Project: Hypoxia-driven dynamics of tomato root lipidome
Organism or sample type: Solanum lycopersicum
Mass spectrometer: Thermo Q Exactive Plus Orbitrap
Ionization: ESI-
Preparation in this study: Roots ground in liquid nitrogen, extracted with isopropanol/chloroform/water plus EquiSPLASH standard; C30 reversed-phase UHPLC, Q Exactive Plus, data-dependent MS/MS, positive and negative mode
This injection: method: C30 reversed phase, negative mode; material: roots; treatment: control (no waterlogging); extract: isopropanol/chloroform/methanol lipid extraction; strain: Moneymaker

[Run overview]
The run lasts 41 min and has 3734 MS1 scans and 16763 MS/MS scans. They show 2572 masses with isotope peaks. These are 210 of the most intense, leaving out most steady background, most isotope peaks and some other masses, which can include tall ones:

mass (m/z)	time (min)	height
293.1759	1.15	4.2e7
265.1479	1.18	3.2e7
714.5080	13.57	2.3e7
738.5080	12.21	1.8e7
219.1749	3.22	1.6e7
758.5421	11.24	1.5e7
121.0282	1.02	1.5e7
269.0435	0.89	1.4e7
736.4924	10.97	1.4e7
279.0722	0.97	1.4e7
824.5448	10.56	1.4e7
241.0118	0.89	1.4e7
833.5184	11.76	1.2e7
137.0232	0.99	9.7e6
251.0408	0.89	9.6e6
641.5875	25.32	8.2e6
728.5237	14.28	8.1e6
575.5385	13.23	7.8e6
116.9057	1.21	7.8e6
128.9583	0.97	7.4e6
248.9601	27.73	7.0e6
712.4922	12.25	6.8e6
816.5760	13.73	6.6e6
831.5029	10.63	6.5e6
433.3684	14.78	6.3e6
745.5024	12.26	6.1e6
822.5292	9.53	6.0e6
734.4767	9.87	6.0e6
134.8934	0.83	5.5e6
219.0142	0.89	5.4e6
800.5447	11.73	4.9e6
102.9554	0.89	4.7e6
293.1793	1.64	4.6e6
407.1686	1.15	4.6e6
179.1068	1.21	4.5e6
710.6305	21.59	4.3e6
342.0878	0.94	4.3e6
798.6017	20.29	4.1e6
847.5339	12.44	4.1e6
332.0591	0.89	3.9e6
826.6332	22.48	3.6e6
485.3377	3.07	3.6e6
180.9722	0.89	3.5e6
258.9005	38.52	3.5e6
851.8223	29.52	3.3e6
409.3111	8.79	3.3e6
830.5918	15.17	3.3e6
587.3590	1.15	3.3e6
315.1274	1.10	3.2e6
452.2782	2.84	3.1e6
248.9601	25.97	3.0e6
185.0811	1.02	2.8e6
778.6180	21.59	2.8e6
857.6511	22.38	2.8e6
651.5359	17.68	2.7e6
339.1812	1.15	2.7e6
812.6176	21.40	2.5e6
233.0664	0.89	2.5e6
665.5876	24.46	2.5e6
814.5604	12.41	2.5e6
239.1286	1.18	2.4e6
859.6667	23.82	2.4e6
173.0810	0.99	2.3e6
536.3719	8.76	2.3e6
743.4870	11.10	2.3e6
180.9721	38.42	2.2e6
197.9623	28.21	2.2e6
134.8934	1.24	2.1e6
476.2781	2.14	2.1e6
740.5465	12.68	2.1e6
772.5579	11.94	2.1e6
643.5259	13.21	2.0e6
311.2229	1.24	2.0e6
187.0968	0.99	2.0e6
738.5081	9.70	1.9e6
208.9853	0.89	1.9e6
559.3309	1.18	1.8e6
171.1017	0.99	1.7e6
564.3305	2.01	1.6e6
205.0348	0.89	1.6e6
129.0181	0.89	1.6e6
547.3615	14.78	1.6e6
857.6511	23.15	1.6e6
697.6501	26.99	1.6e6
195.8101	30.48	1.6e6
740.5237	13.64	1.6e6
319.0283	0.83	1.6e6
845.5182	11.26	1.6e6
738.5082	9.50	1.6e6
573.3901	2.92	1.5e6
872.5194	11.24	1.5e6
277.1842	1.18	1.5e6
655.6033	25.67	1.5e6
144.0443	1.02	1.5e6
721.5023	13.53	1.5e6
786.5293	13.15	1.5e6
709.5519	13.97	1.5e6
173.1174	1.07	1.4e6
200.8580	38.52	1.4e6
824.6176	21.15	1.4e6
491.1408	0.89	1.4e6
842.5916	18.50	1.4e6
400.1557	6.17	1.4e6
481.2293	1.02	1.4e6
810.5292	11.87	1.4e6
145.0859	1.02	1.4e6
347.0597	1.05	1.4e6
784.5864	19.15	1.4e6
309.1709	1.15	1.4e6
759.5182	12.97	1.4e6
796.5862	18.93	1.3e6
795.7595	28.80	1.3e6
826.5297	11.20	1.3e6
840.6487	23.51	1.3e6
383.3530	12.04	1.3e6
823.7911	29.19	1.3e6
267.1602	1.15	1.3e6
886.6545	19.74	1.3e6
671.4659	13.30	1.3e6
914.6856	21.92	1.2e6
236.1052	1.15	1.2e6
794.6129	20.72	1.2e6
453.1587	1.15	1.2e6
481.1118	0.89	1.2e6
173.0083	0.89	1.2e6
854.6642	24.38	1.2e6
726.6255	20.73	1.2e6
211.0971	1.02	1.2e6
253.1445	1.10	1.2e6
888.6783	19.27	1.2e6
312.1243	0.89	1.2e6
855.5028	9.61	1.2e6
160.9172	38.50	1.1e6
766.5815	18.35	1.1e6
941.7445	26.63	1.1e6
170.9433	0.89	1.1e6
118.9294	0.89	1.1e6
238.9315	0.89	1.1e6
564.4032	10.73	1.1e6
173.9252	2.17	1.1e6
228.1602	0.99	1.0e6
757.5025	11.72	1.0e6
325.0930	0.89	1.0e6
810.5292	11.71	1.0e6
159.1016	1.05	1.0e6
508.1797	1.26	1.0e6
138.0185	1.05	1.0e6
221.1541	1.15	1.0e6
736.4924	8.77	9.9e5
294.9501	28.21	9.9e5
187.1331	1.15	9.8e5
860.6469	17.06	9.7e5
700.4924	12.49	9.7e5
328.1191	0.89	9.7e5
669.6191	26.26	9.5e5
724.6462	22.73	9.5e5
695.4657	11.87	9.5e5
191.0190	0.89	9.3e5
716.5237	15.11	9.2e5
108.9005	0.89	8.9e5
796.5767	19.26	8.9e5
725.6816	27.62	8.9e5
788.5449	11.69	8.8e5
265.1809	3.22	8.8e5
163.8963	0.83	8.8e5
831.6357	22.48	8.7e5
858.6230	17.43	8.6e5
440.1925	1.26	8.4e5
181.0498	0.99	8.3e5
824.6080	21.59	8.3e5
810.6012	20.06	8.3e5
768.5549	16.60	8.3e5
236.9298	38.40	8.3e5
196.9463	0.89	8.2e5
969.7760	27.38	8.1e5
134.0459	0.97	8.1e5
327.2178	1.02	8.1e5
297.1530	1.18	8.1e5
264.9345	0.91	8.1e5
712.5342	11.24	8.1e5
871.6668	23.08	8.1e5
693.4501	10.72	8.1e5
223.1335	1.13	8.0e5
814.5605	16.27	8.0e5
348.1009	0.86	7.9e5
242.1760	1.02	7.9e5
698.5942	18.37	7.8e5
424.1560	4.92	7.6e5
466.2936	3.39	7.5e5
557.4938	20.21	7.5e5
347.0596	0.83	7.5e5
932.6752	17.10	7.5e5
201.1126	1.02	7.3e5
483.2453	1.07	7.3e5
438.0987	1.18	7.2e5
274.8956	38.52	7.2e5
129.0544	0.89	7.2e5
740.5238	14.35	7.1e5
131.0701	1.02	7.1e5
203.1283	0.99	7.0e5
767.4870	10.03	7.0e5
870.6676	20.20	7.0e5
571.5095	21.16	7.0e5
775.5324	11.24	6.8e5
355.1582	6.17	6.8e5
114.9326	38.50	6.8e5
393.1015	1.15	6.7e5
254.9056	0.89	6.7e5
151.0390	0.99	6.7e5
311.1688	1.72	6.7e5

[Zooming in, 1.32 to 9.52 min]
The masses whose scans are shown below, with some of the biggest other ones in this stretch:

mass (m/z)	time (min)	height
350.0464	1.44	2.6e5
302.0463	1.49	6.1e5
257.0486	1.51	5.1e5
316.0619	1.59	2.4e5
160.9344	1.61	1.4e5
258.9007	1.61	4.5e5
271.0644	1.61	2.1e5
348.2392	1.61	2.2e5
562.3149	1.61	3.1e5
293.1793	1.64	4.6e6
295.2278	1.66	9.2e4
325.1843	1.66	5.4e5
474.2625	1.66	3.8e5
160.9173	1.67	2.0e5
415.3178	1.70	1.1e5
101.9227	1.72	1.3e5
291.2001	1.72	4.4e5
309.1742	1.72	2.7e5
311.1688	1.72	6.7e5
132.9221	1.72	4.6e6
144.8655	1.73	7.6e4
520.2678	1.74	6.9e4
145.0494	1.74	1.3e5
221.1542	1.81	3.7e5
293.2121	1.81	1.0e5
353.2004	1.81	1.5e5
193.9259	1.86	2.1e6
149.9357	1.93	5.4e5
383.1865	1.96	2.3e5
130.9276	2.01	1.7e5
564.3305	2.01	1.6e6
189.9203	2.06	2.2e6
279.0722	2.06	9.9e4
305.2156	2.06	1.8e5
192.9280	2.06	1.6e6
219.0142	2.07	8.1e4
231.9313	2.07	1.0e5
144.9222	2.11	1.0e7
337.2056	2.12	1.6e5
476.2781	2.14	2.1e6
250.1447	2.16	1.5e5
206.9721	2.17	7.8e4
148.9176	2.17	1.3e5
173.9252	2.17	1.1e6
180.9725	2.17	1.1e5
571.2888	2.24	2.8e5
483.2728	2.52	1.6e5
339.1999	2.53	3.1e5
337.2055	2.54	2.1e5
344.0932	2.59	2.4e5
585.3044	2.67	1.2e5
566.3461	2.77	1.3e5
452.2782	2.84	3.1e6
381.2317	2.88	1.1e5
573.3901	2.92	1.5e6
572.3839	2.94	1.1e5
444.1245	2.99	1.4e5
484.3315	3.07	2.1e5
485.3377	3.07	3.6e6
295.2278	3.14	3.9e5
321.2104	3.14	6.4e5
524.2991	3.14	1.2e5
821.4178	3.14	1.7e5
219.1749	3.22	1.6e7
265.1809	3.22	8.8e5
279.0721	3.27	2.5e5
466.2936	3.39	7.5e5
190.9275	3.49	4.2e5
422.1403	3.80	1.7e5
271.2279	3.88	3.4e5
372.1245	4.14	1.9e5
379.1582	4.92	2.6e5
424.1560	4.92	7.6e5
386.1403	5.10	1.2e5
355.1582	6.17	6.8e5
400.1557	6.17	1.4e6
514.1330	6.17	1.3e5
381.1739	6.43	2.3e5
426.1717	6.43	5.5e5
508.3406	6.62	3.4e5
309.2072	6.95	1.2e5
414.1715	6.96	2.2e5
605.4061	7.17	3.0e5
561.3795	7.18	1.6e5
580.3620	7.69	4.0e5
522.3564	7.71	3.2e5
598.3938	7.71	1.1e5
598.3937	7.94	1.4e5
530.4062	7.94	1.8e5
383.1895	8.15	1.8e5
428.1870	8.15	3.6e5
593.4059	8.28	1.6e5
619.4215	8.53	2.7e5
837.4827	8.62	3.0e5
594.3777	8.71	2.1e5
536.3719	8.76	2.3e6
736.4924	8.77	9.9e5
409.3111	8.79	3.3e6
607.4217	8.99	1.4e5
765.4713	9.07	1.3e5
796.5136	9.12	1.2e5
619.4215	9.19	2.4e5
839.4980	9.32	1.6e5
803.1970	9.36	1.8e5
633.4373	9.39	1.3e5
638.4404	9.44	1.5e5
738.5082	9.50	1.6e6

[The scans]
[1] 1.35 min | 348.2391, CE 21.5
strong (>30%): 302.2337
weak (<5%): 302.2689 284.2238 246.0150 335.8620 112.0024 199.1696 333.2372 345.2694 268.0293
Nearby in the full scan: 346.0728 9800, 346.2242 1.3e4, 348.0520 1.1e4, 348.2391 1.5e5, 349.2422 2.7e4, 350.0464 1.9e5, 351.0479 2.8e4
Composition C17H34NO6-; not identified further. This scan alone may not settle the call.
Peak assignments:
  302.2337: C16H32NO4-

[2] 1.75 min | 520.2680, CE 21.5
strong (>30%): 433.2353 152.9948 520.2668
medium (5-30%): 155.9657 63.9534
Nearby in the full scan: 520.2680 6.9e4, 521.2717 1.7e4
Composition C24H43NO9P-; not identified further. Another ion of the same compound would help confirm this.
Peak assignments:
  152.9948: C3H6O5P-
  433.2353: C21H38O7P-
  520.2668: precursor

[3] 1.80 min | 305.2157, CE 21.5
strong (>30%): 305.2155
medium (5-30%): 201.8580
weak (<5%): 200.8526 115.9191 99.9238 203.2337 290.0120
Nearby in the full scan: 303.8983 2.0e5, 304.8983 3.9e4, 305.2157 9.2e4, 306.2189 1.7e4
Composition C16H33O3S-; not identified further. This scan alone may not settle the call.

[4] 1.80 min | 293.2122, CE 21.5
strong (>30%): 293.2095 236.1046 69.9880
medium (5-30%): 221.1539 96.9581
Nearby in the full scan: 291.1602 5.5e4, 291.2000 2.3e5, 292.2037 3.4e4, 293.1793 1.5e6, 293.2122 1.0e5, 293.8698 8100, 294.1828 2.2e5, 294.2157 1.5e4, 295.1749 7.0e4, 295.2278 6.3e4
Composition C18H29O3-; not identified further. This scan alone may not settle the call. The spectrum may be mixed.

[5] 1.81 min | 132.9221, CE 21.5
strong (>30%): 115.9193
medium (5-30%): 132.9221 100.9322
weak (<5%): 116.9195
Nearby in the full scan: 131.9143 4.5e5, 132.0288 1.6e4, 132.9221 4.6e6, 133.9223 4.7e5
Reads as inorganic or metal-containing ion. This scan alone may not settle the call.

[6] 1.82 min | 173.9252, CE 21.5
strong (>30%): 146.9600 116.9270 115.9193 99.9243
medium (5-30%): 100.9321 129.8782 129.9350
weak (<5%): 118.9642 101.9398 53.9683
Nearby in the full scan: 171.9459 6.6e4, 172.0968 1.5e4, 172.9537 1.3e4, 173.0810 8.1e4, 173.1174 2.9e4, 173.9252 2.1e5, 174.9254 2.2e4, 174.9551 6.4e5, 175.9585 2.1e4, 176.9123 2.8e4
Reads as inorganic or metal-containing ion.

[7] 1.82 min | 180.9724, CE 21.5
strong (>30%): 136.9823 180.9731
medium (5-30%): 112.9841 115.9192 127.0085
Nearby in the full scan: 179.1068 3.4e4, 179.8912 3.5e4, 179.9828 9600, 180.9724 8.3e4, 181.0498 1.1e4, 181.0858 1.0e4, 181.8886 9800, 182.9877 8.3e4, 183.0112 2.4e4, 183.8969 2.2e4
Reads as inorganic or metal-containing ion.

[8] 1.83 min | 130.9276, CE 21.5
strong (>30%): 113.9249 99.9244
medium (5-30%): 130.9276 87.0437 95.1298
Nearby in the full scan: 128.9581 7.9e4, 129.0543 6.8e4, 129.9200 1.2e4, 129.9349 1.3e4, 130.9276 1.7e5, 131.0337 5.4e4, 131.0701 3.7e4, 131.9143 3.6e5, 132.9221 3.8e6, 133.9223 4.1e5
Reads as inorganic or metal-containing ion.

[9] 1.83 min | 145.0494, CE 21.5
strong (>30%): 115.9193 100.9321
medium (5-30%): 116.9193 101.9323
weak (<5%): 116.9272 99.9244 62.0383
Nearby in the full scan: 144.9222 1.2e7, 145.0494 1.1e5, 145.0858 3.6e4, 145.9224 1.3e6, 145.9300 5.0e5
Reads as inorganic or metal-containing ion. The spectrum may be mixed.

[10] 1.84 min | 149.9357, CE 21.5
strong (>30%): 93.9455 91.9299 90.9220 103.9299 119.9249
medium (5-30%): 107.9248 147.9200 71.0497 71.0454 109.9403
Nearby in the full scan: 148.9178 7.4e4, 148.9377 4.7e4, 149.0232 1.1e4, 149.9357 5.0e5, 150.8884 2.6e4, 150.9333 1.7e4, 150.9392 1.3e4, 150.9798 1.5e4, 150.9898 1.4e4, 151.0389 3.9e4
Reads as inorganic or metal-containing ion.

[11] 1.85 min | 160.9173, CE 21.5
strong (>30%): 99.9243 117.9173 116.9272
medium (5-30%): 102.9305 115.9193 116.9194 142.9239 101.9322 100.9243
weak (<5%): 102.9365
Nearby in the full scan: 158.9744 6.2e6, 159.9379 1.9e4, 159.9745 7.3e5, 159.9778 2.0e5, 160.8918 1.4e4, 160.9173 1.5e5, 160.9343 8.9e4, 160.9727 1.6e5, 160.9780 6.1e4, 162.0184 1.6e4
Reads as inorganic or metal-containing ion. The spectrum may be mixed.

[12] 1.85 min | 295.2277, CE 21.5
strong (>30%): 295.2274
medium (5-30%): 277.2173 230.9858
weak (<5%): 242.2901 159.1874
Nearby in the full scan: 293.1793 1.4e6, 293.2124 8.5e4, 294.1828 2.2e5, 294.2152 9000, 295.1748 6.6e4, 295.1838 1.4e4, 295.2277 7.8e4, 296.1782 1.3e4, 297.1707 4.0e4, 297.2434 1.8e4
Likely formula C18H32O3 ([M-H]-, ion C18H31O3-). The spectrum may be mixed.

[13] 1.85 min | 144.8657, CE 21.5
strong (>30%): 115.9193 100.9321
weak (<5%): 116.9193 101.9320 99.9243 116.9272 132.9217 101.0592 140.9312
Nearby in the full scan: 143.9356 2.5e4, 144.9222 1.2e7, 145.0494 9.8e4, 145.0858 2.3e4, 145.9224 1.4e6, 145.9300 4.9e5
Reads as inorganic or metal-containing ion. The spectrum may be mixed.

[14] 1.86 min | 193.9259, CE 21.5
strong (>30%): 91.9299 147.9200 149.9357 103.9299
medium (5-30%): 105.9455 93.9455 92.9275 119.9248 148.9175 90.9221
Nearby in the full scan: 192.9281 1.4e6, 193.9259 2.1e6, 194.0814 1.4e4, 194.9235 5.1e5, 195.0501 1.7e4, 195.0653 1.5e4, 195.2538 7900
Reads as inorganic or metal-containing ion.

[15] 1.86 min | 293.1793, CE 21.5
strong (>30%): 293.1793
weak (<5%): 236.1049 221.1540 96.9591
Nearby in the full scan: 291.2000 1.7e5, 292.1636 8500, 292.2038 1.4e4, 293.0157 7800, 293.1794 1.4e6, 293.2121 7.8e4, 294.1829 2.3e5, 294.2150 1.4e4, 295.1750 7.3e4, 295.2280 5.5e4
[M-H]- of C14H30O4S; probably Myristyl sulfate, CCCCCCCCCCCCCCOS(=O)(=O)O or a near isomer.

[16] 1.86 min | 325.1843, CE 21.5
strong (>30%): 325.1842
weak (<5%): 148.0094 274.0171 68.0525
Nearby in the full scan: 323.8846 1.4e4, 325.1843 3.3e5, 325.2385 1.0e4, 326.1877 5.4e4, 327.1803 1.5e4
Composition C18H29O3S-; not identified further. This scan alone may not settle the call.

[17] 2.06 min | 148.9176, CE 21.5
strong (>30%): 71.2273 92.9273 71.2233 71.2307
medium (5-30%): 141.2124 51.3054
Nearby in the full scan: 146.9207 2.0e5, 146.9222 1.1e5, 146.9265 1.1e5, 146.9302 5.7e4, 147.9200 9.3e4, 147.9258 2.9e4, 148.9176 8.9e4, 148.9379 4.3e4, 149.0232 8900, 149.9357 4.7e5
Reads as inorganic or metal-containing ion. This scan alone may not settle the call.

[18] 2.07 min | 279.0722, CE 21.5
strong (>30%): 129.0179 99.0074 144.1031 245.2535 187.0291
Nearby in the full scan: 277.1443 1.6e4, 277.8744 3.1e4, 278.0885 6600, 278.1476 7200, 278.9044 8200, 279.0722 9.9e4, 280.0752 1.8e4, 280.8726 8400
Composition C10H15O9-; not identified further. This scan alone may not settle the call.

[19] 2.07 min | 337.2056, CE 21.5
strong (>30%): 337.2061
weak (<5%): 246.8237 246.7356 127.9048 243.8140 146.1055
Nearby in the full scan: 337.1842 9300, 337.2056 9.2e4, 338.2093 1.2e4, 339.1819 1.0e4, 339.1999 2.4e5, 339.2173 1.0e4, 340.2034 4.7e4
Best ion formula, uncertain: C16H33O5S-. Another ion of the same compound would help confirm this.

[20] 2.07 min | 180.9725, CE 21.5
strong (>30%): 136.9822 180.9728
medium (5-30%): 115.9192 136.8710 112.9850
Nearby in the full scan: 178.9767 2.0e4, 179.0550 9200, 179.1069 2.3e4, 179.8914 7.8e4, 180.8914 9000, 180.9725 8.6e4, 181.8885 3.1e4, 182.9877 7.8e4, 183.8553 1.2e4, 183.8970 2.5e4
Reads as inorganic or metal-containing ion.

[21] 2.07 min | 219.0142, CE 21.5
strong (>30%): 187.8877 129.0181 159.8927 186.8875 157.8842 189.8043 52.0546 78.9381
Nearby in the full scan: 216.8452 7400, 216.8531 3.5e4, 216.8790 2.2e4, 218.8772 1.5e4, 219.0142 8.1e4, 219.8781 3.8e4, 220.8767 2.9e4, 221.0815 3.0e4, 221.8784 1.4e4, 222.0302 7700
Reads as inorganic or metal-containing ion.

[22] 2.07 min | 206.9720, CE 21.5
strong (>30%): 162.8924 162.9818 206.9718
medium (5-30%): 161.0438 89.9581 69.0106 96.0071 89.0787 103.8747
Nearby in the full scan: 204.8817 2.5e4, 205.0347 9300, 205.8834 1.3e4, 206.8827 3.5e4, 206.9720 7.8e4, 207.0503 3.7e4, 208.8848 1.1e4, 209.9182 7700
Reads as inorganic or metal-containing ion. This scan alone may not settle the call.

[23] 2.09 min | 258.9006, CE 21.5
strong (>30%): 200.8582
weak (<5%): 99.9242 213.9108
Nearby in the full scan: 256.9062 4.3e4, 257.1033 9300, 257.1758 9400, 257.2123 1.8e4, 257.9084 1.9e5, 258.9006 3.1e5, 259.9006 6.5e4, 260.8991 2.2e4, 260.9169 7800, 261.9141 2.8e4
Reads as inorganic or metal-containing ion. This scan alone may not settle the call.

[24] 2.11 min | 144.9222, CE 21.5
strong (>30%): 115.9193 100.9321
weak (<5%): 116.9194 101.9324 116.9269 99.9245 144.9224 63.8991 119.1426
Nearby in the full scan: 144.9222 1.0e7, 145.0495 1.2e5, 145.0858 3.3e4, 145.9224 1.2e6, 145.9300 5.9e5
Reads as inorganic or metal-containing ion.

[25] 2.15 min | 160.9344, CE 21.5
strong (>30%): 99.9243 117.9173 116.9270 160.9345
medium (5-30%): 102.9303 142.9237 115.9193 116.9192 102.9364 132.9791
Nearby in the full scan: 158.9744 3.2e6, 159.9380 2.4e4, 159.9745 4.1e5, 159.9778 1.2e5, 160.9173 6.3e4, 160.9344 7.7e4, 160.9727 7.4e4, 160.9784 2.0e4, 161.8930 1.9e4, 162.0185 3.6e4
Reads as inorganic or metal-containing ion. The spectrum may be mixed.

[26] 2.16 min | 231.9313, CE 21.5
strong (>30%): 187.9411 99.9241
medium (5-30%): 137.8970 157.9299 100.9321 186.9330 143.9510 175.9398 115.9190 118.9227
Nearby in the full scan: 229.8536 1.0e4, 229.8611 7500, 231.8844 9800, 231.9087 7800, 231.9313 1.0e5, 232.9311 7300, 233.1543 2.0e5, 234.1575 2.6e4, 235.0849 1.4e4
Reads as inorganic or metal-containing ion.

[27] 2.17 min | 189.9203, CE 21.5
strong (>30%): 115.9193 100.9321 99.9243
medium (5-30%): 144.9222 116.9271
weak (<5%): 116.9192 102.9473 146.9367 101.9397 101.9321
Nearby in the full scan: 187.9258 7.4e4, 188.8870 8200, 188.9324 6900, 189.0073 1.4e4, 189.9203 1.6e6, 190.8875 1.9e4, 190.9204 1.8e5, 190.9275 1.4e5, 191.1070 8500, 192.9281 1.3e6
Reads as inorganic or metal-containing ion.

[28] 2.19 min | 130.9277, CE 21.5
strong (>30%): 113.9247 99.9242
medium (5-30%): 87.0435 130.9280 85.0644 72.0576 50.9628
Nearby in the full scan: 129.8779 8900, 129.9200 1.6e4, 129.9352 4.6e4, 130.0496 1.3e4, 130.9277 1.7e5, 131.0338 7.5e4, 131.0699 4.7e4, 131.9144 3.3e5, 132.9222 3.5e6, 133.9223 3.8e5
Reads as inorganic or metal-containing ion.

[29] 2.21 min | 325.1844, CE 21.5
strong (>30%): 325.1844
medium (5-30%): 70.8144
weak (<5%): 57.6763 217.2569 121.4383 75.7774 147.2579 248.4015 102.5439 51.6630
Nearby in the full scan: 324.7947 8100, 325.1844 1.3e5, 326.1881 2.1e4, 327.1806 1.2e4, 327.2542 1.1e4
Composition C18H29O3S-; not identified further. This scan alone may not settle the call.

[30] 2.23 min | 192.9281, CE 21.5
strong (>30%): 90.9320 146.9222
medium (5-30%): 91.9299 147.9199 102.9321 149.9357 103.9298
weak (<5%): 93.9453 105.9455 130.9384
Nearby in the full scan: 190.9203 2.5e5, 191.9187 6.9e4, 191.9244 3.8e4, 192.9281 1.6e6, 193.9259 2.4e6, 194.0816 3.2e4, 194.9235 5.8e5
Reads as inorganic or metal-containing ion.

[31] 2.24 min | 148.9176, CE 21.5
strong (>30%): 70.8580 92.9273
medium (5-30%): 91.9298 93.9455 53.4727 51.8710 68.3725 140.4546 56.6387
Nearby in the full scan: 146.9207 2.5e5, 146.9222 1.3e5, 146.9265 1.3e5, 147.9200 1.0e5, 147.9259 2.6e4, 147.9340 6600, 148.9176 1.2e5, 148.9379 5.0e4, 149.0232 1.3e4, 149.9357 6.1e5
Reads as inorganic or metal-containing ion. This scan alone may not settle the call.

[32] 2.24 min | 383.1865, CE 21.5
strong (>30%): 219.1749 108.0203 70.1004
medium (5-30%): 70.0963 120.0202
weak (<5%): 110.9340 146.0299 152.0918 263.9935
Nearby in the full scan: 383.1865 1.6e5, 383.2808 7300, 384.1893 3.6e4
Best ion formula, uncertain: C23H27O5-.

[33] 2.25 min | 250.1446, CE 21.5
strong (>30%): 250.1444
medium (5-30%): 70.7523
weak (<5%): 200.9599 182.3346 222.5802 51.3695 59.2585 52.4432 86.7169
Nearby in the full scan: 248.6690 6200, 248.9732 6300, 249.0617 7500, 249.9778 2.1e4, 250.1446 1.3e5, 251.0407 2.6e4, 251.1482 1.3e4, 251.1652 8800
Reads as inorganic or metal-containing ion. This scan alone may not settle the call.

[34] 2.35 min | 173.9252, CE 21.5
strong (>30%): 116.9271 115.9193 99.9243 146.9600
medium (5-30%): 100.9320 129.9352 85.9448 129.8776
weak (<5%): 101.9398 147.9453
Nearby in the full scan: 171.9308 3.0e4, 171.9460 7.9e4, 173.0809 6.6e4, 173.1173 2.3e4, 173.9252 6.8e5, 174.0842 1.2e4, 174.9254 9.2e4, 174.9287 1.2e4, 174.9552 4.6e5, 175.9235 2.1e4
Reads as inorganic or metal-containing ion.

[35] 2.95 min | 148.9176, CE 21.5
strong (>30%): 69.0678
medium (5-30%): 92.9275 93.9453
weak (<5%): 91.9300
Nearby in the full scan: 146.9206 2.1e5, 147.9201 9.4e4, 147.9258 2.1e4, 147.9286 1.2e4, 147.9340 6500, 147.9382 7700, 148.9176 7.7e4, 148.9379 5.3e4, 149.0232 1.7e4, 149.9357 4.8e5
Reads as inorganic or metal-containing ion. This scan alone may not settle the call.

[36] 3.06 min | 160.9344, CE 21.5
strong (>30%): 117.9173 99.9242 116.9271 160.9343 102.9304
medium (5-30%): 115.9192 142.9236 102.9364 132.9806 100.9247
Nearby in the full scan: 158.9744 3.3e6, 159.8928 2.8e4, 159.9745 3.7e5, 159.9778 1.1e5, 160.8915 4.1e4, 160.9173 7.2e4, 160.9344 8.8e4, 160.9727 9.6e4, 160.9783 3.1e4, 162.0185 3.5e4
Reads as inorganic or metal-containing ion. The spectrum may be mixed.

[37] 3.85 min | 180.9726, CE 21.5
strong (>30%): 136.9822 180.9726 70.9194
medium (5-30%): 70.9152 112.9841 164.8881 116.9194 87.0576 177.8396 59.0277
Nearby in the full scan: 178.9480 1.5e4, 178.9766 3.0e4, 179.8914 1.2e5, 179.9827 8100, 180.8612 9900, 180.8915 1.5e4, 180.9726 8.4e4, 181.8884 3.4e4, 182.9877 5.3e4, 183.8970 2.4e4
Reads as inorganic or metal-containing ion.

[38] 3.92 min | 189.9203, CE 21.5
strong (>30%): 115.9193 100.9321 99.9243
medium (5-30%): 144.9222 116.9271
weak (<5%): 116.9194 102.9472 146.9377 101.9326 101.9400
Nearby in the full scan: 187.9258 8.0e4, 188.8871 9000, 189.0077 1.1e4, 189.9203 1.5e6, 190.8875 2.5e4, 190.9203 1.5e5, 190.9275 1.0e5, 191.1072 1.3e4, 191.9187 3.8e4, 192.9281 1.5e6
Reads as inorganic or metal-containing ion.

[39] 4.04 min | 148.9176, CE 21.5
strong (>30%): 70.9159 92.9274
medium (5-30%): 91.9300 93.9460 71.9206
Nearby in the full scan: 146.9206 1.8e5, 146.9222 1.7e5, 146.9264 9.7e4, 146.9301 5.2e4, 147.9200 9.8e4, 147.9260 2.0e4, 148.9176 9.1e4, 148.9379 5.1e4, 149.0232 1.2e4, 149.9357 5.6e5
Reads as inorganic or metal-containing ion.

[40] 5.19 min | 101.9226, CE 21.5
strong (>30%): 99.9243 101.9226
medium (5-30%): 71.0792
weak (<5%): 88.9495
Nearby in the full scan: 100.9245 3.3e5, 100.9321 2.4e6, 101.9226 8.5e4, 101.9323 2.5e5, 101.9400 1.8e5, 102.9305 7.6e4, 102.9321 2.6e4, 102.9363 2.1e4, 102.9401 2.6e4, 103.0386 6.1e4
Reads as inorganic or metal-containing ion. This scan alone may not settle the call. The spectrum may be mixed.

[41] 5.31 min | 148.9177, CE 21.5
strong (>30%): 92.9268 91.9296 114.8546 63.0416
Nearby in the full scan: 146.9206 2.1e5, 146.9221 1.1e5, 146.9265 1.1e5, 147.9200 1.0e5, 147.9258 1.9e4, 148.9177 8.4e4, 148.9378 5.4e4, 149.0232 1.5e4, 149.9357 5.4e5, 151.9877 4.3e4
Reads as inorganic or metal-containing ion.

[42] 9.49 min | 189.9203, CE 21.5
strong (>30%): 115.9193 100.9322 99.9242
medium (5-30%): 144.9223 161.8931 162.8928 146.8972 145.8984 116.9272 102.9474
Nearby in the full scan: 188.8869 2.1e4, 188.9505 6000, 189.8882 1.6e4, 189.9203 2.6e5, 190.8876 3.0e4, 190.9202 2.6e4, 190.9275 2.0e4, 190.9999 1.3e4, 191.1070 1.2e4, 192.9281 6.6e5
Reads as inorganic or metal-containing ion.

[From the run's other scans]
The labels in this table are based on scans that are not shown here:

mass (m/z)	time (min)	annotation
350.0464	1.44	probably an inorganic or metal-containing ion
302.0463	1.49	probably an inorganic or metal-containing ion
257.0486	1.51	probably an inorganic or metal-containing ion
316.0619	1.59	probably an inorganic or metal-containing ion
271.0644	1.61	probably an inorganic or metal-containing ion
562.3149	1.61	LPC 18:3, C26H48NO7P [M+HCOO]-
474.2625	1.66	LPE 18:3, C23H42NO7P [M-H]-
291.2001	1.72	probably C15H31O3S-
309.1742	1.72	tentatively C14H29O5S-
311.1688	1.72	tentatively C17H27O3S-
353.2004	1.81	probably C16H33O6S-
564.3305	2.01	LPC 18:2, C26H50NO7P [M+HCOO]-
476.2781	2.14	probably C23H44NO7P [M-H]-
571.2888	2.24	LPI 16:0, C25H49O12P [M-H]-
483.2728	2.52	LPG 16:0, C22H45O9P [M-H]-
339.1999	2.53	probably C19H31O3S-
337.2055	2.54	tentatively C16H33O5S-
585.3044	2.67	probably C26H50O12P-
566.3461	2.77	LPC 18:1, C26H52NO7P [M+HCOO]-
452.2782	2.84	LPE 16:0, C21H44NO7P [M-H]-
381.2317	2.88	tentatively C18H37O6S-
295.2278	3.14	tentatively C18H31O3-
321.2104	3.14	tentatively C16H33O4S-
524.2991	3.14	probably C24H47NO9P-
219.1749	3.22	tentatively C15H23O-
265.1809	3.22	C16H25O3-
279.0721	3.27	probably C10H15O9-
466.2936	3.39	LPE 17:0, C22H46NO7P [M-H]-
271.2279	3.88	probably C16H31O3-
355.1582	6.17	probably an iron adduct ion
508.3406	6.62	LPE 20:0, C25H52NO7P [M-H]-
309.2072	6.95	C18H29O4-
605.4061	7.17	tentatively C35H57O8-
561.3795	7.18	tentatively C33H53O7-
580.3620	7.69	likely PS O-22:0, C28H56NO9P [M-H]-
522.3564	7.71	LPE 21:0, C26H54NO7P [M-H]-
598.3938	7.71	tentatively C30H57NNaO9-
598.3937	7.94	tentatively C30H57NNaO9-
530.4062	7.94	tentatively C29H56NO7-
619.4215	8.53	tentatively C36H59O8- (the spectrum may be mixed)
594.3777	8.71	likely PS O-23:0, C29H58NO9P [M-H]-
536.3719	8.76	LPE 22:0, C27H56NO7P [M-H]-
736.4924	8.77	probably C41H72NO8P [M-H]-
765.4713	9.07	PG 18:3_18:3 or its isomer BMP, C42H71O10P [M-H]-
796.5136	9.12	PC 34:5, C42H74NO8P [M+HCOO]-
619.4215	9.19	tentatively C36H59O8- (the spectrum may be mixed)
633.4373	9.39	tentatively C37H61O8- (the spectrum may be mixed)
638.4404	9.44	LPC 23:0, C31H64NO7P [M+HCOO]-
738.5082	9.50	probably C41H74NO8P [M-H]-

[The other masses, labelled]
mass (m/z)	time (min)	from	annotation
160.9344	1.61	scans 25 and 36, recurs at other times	probably an inorganic or metal-containing ion (perhaps background, or a peak's tail)
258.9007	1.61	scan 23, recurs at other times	probably an inorganic or metal-containing ion (perhaps background, or a peak's tail)
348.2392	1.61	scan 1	probably C17H34NO6-
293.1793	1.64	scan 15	likely Myristyl sulfate or an isomer, C14H30O4S [M-H]-, usually a lab contaminant
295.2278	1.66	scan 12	probably C18H32O3 [M-H]- (the spectrum may be mixed)
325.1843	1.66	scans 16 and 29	probably C18H29O3S-
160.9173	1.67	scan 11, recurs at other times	probably an inorganic or metal-containing ion (perhaps background, or a peak's tail)
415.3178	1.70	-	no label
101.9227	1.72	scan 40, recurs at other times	probably an inorganic or metal-containing ion (perhaps background, or a peak's tail)
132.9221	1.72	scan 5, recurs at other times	probably an inorganic or metal-containing ion (perhaps background, or a peak's tail)
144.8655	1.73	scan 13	probably an inorganic or metal-containing ion
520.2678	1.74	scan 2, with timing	probably [M+HCOO]- of the molecule that gives 474.2625 (LPE 18:3)
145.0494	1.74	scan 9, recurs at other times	probably an inorganic or metal-containing ion (perhaps background, or a peak's tail)
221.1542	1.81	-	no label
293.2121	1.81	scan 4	probably C18H29O3- (the spectrum may be mixed)
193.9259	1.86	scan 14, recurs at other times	probably an inorganic or metal-containing ion (perhaps background, or a peak's tail)
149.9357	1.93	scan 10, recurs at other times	probably an inorganic or metal-containing ion (perhaps background, or a peak's tail)
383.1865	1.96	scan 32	tentatively C23H27O5-
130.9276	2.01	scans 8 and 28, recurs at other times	probably an inorganic or metal-containing ion (perhaps background, or a peak's tail)
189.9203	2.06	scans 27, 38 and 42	probably an inorganic or metal-containing ion
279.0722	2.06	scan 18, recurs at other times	probably C10H15O9- (perhaps background, or a peak's tail)
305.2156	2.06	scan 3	probably C16H33O3S-
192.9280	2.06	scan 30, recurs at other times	probably an inorganic or metal-containing ion (perhaps background, or a peak's tail)
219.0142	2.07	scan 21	probably an inorganic or metal-containing ion
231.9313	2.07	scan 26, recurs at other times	probably an inorganic or metal-containing ion (perhaps background, or a peak's tail)
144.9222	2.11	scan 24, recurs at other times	probably an inorganic or metal-containing ion (perhaps background, or a peak's tail)
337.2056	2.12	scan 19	tentatively C16H33O5S-
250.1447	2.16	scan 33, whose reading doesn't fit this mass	no label
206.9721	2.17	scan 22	probably an inorganic or metal-containing ion
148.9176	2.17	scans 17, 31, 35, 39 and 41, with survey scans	probably an isotope peak of 146.9206
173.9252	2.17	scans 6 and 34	probably an inorganic or metal-containing ion
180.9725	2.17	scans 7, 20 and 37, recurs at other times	probably an inorganic or metal-containing ion (perhaps background, or a peak's tail)
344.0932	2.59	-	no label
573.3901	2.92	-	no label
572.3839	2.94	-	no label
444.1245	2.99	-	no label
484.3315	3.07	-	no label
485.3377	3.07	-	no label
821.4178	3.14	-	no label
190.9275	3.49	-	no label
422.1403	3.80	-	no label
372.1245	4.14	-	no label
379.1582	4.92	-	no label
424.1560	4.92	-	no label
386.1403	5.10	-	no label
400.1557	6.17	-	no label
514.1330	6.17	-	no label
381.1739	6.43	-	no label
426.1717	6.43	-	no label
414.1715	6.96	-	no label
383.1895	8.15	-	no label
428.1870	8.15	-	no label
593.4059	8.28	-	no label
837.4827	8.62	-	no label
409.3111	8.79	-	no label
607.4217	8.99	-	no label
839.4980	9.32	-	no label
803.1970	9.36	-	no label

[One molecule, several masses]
- At 1.66 min, 2 masses probably come from one molecule, LPE 18:3 (C23H42NO7P): 474.2625 [M-H]- and 520.2678 [M+HCOO]-.